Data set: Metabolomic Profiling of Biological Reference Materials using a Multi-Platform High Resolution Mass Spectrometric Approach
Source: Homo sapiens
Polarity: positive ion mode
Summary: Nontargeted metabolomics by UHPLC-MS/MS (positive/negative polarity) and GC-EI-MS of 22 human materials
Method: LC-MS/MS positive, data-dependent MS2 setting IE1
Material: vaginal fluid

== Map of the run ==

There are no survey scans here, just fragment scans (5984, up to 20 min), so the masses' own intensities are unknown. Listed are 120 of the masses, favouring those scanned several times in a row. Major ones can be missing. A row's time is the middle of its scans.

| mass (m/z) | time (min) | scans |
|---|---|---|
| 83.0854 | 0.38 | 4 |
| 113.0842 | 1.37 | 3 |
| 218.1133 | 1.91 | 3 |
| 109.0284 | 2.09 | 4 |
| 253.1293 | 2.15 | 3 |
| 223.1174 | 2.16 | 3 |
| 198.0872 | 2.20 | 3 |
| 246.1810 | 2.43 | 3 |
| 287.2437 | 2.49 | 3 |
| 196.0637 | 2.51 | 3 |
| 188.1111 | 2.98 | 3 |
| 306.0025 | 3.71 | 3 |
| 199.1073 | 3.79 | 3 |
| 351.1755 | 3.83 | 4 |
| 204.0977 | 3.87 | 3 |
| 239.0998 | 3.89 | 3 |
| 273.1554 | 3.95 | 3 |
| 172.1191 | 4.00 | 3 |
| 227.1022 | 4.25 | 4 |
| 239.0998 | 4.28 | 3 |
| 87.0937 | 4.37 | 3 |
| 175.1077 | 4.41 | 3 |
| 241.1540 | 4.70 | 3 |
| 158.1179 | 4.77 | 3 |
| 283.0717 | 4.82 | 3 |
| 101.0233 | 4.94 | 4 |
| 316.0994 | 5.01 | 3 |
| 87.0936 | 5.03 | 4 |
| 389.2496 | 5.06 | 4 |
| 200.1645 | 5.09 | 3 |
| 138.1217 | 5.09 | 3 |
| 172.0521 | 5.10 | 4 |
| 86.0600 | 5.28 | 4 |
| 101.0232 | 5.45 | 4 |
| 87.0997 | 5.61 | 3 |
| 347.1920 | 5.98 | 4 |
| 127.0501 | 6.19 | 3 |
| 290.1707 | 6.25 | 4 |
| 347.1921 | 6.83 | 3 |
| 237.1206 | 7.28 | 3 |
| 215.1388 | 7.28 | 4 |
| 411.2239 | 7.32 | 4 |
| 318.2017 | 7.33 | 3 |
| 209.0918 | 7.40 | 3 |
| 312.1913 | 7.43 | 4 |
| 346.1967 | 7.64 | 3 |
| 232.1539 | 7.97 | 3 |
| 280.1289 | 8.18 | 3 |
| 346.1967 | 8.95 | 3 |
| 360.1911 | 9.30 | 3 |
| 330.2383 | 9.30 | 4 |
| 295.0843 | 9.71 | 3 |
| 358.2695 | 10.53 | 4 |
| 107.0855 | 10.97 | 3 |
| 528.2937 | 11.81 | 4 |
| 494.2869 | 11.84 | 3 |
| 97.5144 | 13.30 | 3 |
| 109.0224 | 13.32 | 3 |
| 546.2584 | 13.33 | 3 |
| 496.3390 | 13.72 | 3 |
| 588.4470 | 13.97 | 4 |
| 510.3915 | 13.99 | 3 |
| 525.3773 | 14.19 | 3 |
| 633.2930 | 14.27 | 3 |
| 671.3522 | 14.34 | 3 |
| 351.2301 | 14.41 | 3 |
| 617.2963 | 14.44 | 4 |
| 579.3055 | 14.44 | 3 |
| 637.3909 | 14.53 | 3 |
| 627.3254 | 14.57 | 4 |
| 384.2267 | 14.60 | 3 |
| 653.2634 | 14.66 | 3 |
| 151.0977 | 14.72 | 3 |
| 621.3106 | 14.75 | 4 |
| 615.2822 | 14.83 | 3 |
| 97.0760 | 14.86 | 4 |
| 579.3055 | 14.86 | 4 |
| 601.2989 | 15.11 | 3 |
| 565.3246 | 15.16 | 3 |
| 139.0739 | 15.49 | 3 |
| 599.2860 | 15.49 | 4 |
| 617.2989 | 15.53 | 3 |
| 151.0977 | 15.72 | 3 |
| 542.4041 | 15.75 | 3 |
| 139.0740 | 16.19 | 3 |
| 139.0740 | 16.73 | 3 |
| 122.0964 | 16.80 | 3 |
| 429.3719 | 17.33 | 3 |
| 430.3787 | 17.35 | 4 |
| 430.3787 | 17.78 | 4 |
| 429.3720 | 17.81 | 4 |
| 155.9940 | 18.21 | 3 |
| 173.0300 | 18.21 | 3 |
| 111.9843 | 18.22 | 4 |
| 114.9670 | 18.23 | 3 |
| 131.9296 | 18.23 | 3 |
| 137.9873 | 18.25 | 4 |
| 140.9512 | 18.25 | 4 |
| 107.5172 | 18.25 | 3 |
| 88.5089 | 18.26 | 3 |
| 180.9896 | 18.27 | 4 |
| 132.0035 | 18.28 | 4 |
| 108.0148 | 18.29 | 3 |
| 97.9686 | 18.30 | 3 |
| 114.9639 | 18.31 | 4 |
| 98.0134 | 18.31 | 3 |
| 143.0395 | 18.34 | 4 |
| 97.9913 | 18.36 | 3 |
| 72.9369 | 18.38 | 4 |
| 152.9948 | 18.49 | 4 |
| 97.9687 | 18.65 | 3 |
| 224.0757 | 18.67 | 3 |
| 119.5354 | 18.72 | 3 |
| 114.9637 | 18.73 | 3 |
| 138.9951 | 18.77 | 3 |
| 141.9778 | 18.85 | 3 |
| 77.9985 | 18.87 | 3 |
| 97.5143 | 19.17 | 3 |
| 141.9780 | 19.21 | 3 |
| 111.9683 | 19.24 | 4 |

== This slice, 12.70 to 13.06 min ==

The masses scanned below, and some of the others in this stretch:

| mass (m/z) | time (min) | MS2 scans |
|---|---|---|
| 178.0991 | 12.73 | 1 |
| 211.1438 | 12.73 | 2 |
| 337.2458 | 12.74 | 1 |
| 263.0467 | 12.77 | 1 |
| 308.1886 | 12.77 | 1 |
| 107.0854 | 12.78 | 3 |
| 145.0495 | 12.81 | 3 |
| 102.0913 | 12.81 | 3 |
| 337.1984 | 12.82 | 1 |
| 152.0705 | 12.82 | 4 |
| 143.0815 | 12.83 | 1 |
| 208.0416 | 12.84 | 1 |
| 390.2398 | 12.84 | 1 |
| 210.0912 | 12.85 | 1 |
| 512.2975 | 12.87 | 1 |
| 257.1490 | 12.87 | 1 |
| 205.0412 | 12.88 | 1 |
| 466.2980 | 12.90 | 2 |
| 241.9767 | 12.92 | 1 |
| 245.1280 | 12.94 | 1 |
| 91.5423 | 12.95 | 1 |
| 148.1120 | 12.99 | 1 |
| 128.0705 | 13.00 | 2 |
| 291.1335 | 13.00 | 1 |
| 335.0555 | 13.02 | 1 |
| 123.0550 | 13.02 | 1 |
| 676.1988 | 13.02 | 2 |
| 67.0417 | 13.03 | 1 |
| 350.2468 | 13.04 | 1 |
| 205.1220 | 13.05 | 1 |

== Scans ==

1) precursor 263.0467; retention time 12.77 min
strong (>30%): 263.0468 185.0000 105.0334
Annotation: Formula candidates: C13H12O4P+ 0.71; C15H12KO2+ 0.11; C14H12ClO3+ 0.10. The first would be C13H11O4P as [M+H]+. Mass differences fit C6H6 to 185.0000.

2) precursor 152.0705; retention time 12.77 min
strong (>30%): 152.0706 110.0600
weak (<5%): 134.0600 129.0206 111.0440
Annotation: Ion formula C8H10NO2+; adduct and structure open.

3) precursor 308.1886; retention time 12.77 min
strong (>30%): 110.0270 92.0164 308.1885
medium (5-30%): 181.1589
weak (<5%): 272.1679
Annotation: Ion formula probably C14H30NO4S+.

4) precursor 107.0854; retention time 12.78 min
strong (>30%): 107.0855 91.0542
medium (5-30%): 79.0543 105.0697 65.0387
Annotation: Ion formula C8H11+; adduct and structure open. Possibly formed in the source.

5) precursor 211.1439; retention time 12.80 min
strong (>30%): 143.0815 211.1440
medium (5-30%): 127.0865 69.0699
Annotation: Ion formula C11H19N2O2+; adduct and structure open.

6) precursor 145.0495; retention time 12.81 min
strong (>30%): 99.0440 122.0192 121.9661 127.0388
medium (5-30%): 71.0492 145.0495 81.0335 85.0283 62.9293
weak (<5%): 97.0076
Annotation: Ion formula C6H9O4+; adduct and structure open.

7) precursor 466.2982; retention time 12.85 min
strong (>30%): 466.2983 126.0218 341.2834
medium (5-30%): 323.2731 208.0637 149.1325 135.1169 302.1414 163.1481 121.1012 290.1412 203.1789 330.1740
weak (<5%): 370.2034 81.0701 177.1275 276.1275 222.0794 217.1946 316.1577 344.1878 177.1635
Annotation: [M+H-H2O]+, C26H45NO5S, CC(CCC(=O)NCCS(=O)(=O)O)C1CCC2C3CCC4CC(O)CCC4(C)C3CCC12C, Taurolithocholic acid [level 2] No standard was run, so an isomer is possible.

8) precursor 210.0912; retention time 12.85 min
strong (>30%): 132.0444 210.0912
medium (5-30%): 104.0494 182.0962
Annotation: Likely formula C14H11NO ([M+H]+, ion C14H12NO+).

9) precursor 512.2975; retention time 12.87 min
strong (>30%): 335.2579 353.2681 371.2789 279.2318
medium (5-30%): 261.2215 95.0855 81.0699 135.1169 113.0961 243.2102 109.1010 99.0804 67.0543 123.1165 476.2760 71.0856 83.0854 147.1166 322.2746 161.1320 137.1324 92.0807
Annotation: Ion formula C23H47NO9P+; adduct and structure open. Likely class: Glycerophospholipids.

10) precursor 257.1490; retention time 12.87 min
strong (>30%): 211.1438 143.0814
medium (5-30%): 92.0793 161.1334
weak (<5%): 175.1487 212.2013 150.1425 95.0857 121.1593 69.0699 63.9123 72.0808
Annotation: Likely formula C12H20N2O4 ([M+H]+, ion C12H21N2O4+). Likely class: Carboxylic acids and derivatives.

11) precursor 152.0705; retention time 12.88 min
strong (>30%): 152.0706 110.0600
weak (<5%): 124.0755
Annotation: Likely formula C8H9NO2 ([M+H]+, ion C8H10NO2+).
Candidates for C8H9NO2 [M+H]+, with the chance of each:
  Acetaminophen, CC(=O)Nc1ccc(O)cc1, p=30%
  other, p=70%

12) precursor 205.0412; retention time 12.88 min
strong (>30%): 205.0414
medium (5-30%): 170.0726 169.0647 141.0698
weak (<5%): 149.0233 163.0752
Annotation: Ion formula C12H10ClO+; adduct and structure open.

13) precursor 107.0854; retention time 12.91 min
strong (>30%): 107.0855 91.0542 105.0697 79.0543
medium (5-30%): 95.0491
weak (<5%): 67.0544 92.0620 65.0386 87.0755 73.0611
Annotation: Ion formula C8H11+; adduct and structure open.

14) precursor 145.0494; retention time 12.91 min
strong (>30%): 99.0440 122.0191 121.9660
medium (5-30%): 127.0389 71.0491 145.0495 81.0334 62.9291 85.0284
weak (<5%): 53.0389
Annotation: Ion formula C6H9O4+; adduct and structure open.

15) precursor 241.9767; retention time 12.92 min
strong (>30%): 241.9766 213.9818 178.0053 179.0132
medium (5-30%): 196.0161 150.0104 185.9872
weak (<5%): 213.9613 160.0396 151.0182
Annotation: Likely formula C10H5Cl2NO2 ([M+H]+, ion C10H6Cl2NO2+).
Candidates for C10H5Cl2NO2 [M+H]+, with the chance of each:
  7-chloro-4-oxo-1H-quinoline-2-carbonyl chloride, O=C(Cl)c1cc(=O)c2ccc(Cl)cc2[nH]1, p=14%
  other, p=86%

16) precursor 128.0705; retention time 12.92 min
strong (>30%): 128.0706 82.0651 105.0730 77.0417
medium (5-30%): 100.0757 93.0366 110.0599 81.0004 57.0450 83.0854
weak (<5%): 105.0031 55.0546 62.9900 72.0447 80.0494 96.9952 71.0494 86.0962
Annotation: Ion formula C6H10NO2+; adduct and structure open.

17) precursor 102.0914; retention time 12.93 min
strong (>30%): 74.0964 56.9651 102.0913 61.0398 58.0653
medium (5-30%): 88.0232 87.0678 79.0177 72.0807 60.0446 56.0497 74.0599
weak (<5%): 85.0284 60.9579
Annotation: Ion formula C5H12NO+; adduct and structure open.

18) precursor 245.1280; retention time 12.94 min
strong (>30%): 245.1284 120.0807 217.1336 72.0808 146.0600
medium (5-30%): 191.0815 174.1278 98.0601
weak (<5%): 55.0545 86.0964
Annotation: Ion formula C14H17N2O2+; adduct and structure open.

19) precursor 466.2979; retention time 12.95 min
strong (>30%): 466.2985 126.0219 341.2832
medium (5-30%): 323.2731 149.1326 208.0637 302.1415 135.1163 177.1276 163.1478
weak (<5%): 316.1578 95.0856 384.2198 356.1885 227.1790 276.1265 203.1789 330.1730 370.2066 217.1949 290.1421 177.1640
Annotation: [M+H-H2O]+ of Taurolithocholic acid (C26H45NO5S); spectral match. CC(CCC(=O)NCCS(=O)(=O)O)C1CCC2C3CCC4CC(O)CCC4(C)C3CCC12C Stereochemistry is not determined.

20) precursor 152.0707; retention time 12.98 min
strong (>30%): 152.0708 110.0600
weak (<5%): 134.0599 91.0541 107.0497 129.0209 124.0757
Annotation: Ion formula C8H10NO2+; adduct and structure open.

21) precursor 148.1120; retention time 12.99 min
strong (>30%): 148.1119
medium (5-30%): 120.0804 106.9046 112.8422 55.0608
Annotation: Likely formula C10H13N ([M+H]+, ion C10H14N+).

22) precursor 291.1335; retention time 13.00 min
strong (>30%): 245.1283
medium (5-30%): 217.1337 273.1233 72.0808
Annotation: Likely formula C15H18N2O4 ([M+H]+, ion C15H19N2O4+).

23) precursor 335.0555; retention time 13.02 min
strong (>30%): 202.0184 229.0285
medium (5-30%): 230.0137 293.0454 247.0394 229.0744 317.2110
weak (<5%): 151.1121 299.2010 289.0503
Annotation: Formula candidates: C11H17N2O6P2+ 0.27; C13H17Cl2N2O4+ 0.20. Mass differences fit C2H2O to 293.0454.

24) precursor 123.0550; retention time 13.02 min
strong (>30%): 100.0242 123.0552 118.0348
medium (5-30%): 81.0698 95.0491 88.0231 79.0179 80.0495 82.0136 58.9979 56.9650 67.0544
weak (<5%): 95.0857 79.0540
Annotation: Ion formula probably C6H7N2O+. Much of the strong signal is not assigned to this ion.

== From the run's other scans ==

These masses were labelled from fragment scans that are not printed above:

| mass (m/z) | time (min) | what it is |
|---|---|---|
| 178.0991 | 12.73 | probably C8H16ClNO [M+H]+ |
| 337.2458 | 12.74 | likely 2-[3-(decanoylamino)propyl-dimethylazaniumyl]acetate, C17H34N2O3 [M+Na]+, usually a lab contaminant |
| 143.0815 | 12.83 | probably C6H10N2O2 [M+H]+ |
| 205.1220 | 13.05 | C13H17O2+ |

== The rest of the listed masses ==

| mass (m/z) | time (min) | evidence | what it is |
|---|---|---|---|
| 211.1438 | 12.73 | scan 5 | C11H19N2O2+ |
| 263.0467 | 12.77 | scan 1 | unlabelled |
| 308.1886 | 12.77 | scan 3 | tentatively C14H30NO4S+ |
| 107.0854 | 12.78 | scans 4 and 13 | C8H11+ |
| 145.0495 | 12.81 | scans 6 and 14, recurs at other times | C6H9O4+ (perhaps background, or a peak's tail) |
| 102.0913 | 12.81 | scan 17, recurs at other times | C5H12NO+ (perhaps background, or a peak's tail) |
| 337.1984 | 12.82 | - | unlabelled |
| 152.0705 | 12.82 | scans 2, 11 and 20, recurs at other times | probably C8H9NO2 [M+H]+ (perhaps background, or a peak's tail) |
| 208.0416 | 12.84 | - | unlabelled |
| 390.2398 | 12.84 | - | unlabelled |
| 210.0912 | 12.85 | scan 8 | probably C14H11NO [M+H]+ |
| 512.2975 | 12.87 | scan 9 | C23H47NO9P+ |
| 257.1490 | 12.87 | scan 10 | probably C12H20N2O4 [M+H]+ |
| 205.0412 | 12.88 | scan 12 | C12H10ClO+ |
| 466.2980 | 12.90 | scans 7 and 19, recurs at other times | putatively Taurolithocholic acid, C26H45NO5S [M+H-H2O]+ (perhaps background, or a peak's tail) |
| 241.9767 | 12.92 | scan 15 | probably C10H5Cl2NO2 [M+H]+ |
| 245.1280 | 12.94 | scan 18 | C14H17N2O2+ |
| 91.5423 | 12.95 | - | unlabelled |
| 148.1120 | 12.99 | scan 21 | probably C10H13N [M+H]+ |
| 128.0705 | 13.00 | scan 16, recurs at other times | probably C6H10NO2+ (perhaps background, or a peak's tail) |
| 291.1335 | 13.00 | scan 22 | probably C15H18N2O4 [M+H]+ |
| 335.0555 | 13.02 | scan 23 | unlabelled |
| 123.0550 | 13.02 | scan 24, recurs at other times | tentatively C6H7N2O+ (the spectrum may be mixed) (perhaps background, or a peak's tail) |
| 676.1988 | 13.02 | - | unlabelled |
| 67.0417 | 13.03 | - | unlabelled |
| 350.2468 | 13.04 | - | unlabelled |